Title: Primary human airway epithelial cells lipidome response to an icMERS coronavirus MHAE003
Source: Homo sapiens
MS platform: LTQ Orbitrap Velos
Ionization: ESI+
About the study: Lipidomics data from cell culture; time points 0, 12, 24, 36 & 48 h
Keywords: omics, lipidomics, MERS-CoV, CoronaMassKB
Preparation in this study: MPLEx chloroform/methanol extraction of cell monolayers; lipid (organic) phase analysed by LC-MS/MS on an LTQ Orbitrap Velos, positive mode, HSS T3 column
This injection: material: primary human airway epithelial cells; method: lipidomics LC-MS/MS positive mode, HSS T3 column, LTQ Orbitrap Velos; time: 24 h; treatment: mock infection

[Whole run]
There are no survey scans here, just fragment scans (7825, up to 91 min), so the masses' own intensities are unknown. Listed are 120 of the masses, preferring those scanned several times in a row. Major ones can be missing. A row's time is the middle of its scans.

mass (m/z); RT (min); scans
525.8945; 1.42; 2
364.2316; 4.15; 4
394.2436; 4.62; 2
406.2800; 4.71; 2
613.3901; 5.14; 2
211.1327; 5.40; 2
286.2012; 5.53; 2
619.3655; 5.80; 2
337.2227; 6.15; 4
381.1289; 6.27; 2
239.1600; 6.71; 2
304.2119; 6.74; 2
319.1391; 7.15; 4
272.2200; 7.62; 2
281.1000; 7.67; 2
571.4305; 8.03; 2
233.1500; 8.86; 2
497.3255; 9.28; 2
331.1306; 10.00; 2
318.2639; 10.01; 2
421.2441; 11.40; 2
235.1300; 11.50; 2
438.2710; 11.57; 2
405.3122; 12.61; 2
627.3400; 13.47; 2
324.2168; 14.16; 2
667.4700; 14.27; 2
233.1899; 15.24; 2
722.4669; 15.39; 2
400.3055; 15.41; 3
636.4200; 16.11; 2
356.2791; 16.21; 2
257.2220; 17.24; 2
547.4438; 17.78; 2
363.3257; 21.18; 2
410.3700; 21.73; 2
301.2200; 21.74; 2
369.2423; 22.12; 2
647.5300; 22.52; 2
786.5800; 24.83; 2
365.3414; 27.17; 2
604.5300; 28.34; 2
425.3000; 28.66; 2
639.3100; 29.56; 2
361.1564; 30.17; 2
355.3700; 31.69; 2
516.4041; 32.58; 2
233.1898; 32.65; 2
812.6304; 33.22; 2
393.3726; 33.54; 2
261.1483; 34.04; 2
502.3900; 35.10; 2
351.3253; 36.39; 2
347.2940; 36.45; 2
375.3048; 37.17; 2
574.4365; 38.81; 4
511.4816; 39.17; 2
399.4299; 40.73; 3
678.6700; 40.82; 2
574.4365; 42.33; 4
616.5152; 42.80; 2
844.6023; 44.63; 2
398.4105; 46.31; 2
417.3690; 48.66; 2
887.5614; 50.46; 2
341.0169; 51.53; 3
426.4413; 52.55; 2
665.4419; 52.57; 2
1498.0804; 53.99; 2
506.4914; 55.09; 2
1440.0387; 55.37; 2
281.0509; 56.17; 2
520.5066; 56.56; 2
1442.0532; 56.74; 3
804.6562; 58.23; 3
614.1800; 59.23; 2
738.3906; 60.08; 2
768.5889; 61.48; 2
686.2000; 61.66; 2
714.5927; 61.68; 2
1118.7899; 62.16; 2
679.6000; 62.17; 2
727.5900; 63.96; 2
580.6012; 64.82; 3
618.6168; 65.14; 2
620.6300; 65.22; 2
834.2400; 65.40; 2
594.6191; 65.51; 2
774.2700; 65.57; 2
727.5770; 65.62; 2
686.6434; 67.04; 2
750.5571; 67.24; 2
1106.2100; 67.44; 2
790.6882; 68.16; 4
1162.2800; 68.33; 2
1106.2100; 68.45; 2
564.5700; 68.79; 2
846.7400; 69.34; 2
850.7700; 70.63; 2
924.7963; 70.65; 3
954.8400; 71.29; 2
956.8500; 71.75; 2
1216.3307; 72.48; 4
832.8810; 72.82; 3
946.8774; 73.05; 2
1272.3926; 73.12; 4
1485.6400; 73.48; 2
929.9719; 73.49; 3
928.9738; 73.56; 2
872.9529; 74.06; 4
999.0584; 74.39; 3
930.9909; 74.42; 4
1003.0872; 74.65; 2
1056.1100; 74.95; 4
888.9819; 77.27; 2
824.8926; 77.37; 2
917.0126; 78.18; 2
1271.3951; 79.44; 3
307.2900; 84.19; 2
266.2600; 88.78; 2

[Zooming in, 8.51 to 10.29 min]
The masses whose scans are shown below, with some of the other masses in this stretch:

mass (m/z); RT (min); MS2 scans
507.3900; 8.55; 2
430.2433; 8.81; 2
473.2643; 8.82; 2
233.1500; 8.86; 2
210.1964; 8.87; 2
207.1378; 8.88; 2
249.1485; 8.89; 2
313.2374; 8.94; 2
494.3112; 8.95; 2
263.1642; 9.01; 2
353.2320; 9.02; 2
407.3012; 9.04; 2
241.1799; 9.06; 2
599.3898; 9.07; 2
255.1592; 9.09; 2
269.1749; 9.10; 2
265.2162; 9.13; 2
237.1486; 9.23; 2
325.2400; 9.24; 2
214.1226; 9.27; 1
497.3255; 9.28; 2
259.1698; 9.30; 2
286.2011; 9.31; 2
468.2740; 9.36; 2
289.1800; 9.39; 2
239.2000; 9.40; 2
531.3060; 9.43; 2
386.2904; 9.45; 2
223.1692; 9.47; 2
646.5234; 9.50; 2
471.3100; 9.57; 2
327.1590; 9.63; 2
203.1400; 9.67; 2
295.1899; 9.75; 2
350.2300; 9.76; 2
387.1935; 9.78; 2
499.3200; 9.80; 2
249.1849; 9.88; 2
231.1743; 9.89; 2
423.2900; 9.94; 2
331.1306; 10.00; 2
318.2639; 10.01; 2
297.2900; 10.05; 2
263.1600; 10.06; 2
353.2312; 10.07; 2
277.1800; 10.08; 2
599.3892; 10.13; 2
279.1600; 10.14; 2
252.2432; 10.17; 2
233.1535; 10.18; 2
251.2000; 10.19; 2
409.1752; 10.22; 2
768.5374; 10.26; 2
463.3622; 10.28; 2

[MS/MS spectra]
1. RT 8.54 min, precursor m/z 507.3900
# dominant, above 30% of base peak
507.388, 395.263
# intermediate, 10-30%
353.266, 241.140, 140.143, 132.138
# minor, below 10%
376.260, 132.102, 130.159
Small ions: 140.143 C9H18N+, 132.138 C7H18NO+.

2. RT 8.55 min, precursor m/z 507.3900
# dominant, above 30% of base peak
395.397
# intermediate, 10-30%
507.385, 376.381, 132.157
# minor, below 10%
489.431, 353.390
Formula candidates: C28H51N4O4+ 0.23.

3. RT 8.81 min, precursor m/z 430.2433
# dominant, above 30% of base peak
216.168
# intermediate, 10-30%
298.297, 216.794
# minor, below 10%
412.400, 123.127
Ion formula C21H36NO8+; adduct and structure open. This scan alone may not settle the call. Much of the strong signal is not assigned to this ion.

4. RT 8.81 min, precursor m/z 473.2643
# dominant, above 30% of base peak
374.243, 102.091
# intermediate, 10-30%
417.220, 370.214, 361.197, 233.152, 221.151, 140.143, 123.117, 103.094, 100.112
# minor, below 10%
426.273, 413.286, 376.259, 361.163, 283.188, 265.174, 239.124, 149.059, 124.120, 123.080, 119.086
Small ions: 140.143 C9H18N+, 123.117 C9H15+, 119.086 C9H11+, 100.112 C6H14N+.

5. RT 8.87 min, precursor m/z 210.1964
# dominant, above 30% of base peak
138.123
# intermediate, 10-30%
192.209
Ion formula probably C12H24N3+. This scan alone may not settle the call. Much of the strong signal is not assigned to this ion.

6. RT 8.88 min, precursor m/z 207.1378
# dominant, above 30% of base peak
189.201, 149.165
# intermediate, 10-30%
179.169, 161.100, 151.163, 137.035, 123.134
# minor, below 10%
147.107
Ion formula C13H19O2+; adduct and structure open. This scan alone may not settle the call. Much of the strong signal is not assigned to this ion.

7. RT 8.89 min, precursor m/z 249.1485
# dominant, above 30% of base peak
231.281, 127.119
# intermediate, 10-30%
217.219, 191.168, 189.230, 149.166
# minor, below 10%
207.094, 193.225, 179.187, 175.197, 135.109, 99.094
Ion formula probably C15H21O3+. This scan alone may not settle the call. Much of the strong signal is not assigned to this ion.

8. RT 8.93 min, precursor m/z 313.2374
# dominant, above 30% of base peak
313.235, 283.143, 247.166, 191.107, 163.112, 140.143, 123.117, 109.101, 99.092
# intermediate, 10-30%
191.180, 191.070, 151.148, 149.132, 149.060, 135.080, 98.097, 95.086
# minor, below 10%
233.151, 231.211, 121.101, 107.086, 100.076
Small ions: 151.148 C11H19+, 149.132 C11H17+, 140.143 C9H18N+, 123.117 C9H15+, 121.101 C9H13+, 109.101 C8H13+, 107.086 C8H11+, 99.092 C5H11N2+, 98.097 C6H12N+, 95.086 C7H11+.

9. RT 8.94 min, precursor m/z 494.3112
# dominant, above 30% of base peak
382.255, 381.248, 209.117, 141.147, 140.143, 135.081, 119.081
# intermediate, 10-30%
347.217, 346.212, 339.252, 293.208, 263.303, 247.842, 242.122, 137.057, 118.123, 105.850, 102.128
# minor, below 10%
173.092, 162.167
Ion formula probably C27H44NO7+. This scan alone may not settle the call.
Fragment ions: m/z 135.081 C9H11O+ | m/z 209.117 C12H17O3+ | m/z 242.122 C8H20NO7+ | m/z 339.252 C20H35O4+ | m/z 346.212 C21H30O4+•

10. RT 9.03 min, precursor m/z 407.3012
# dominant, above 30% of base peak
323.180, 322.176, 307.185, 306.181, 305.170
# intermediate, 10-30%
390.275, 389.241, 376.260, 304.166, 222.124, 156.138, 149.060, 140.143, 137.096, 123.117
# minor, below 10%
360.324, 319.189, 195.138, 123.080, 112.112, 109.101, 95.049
Ion formula probably C22H39N4O3+. This scan alone may not settle the call.

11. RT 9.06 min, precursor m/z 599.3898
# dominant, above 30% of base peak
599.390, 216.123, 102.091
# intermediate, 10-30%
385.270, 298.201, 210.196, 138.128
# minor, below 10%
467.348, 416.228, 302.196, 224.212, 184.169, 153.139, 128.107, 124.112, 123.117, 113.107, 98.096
Formula candidates: C31H55N2O9+ 0.10. Small ions: 153.139 C9H17N2+, 138.128 C9H16N+, 124.112 C8H14N+, 123.117 C9H15+, 113.107 C6H13N2+, 98.096 C6H12N+.

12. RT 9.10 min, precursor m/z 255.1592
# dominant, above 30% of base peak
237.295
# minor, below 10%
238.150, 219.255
Ion formula probably C14H23O4+. This scan alone may not settle the call. Much of the strong signal is not assigned to this ion.

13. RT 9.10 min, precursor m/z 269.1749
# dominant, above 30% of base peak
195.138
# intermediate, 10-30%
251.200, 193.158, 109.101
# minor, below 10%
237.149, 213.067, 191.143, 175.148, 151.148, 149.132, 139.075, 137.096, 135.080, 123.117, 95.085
C15H25O4+; most likely C15H24O4 as [M+H]+. No structure assigned.
Fragment ions: m/z 95.085 C7H11+ | m/z 109.101 C8H13+ | m/z 123.117 C9H15+ | m/z 135.080 C9H11O+ | m/z 137.096 C9H13O+ | m/z 139.075 C8H11O2+ | m/z 149.132 C11H17+ | m/z 151.148 C11H19+ | m/z 175.148 C13H19+ loss of C2H6O4 | m/z 191.143 C13H19O+ loss of C2H6O3 | m/z 193.158 C13H21O+ loss of C2H4O3 | m/z 195.138 C12H19O2+ loss of C3H6O2 | m/z 237.149 C14H21O3+ loss of CH4O

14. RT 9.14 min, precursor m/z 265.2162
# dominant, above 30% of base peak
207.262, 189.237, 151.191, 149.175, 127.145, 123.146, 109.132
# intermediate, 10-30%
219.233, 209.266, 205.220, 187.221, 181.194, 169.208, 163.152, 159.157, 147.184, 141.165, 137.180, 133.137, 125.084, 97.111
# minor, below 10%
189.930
Ion formula C17H29O2+; adduct and structure open. This scan alone may not settle the call. Much of the strong signal is not assigned to this ion.

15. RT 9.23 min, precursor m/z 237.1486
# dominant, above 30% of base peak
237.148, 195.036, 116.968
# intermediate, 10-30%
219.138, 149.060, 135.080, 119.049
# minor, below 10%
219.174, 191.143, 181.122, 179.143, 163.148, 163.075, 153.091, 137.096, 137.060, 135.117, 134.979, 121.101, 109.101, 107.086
C14H21O3+; most likely C14H20O3 as [M+H]+. No structure assigned. Much of the strong signal is not assigned to this ion.

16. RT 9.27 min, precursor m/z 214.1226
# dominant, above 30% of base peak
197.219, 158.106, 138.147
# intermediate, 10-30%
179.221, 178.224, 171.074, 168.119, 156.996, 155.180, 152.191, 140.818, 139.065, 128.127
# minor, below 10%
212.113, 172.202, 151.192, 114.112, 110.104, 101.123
Neutral losses: CH2O2 to 168.119.

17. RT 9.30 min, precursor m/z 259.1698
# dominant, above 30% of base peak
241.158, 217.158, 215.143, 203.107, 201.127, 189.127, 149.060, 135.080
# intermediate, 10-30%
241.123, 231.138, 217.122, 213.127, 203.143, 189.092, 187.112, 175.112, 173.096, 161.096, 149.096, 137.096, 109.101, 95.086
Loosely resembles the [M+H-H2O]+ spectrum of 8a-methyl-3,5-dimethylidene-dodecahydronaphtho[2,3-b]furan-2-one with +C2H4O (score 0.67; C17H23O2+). Formula candidates: C17H23O2+ 0.89. Assuming C17H23O2+: assigned ions: 241.158 C17H21O+, 231.138 C15H19O2+, 217.158 C15H21O+, 217.122 C14H17O2+, 215.143 C15H19O+, 213.127 C15H17O+, 203.143 C14H19O+, 203.107 C13H15O2+, 201.127 C14H17O+, 189.127 C13H17O+, 189.092 C12H13O2+, 187.112 C13H15O+, 175.112 C12H15O+, 173.096 C12H13O+, 161.096 C11H13O+, 149.096 C10H13O+, 149.060 C9H9O2+, 137.096 C9H13O+, 135.080 C9H11O+, 109.101 C8H13+, 95.086 C7H11+. Neutral losses: C4H8 to 203.107.

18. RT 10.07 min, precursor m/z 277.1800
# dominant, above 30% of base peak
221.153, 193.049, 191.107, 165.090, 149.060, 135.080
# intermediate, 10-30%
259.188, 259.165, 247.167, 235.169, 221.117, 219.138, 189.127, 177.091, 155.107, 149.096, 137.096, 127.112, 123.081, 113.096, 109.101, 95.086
C17H25O3+; most likely C17H24O3 as [M+H]+. No structure assigned.
Fragment ions: m/z 95.086 C7H11+ | m/z 109.101 C8H13+ | m/z 113.096 C7H13O+ | m/z 123.081 C8H11O+ | m/z 127.112 C8H15O+ | m/z 135.080 C9H11O+ | m/z 137.096 C9H13O+ | m/z 149.060 C9H9O2+ | m/z 149.096 C10H13O+ | m/z 155.107 C9H15O2+ | m/z 165.090 C10H13O2+ | m/z 177.091 C11H13O2+ | m/z 189.127 C13H17O+ loss of C4H8O2 | m/z 191.107 C12H15O2+ loss of C5H10O | m/z 219.138 C14H19O2+ loss of C3H6O | m/z 221.117 C13H17O3+ loss of C4H8 | m/z 221.153 C14H21O2+ loss of C3H4O | m/z 235.169 C15H23O2+ loss of C2H2O

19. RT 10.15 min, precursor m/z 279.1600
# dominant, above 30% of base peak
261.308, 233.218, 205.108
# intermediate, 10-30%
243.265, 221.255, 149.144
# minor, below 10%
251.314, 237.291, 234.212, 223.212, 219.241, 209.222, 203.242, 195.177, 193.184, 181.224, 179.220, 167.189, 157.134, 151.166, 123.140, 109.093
Ion formula probably C16H23O4+. This scan alone may not settle the call. Much of the strong signal is not assigned to this ion.

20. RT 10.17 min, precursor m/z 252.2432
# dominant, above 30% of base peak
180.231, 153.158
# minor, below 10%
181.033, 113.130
Ion formula C15H30N3+; adduct and structure open. This scan alone may not settle the call. Much of the strong signal is not assigned to this ion.

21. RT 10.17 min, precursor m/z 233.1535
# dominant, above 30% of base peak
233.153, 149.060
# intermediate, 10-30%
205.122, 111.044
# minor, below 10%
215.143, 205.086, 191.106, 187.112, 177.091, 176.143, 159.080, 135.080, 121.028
C15H21O2+; most likely C15H20O2 as [M+H]+. No structure assigned.
Fragment ions: m/z 111.044 C6H7O2+ | m/z 121.028 C7H5O2+ | m/z 135.080 C9H11O+ loss of C6H10O | m/z 149.060 C9H9O2+ loss of C6H12 | m/z 159.080 C11H11O+ loss of C4H10O | m/z 177.091 C11H13O2+ loss of C4H8 | m/z 187.112 C13H15O+ loss of C2H6O | m/z 191.106 C12H15O2+ loss of C3H6 | m/z 205.122 C13H17O2+ loss of C2H4 | m/z 215.143 C15H19O+ loss of H2O | m/z 233.153 C15H21O2+ precursor

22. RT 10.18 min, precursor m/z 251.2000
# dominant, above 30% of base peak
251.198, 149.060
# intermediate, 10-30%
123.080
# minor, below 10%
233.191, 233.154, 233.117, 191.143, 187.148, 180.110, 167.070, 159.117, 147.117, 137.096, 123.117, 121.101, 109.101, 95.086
C16H27O2+; most likely C16H26O2 as [M+H]+. No structure assigned.

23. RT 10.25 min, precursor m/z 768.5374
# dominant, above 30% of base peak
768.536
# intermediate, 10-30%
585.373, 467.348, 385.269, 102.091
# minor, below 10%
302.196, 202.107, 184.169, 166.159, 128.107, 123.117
Small ions: 166.159 C11H20N+, 123.117 C9H15+.

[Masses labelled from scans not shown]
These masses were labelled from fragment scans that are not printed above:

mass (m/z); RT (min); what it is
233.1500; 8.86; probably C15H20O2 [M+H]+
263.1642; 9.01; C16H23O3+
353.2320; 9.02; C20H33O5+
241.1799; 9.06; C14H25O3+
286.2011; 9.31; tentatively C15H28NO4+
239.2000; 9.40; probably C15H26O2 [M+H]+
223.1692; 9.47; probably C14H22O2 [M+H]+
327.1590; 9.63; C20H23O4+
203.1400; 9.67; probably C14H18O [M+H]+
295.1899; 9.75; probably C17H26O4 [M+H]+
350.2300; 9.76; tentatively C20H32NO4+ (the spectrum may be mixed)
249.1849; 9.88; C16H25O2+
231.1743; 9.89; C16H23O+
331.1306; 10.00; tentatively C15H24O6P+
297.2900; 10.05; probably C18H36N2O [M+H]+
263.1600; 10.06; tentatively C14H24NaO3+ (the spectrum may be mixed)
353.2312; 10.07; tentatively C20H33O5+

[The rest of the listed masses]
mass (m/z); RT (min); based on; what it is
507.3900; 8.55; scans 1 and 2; unknown
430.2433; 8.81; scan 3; probably C21H36NO8+ (the spectrum may be mixed)
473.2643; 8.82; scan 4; unknown
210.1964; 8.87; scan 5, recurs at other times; tentatively C12H24N3+ (the spectrum may be mixed) (perhaps background, or a peak's tail)
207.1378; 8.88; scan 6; probably C13H19O2+ (the spectrum may be mixed)
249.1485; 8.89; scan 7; tentatively C15H21O3+ (the spectrum may be mixed)
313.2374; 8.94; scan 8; unknown
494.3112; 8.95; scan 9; tentatively C27H44NO7+
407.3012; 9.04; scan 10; tentatively C22H39N4O3+
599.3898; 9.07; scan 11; unknown
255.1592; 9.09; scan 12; tentatively C14H23O4+ (the spectrum may be mixed)
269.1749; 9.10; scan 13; probably C15H24O4 [M+H]+
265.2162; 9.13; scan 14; probably C17H29O2+ (the spectrum may be mixed)
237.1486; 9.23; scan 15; probably C14H20O3 [M+H]+ (the spectrum may be mixed)
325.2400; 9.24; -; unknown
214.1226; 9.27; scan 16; unknown
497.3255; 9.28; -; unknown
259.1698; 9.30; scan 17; unknown
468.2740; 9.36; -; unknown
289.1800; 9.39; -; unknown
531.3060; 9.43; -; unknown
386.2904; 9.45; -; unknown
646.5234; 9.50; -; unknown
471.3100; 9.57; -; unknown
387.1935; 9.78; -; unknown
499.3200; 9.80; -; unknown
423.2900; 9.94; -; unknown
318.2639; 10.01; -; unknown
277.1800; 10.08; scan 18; probably C17H24O3 [M+H]+
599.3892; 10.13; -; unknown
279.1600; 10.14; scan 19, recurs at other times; tentatively C16H23O4+ (the spectrum may be mixed) (perhaps background, or a peak's tail)
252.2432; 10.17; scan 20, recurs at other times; probably C15H30N3+ (the spectrum may be mixed) (perhaps background, or a peak's tail)
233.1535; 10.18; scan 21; probably C15H20O2 [M+H]+
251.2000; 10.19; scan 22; probably C16H26O2 [M+H]+
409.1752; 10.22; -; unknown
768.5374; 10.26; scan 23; unknown
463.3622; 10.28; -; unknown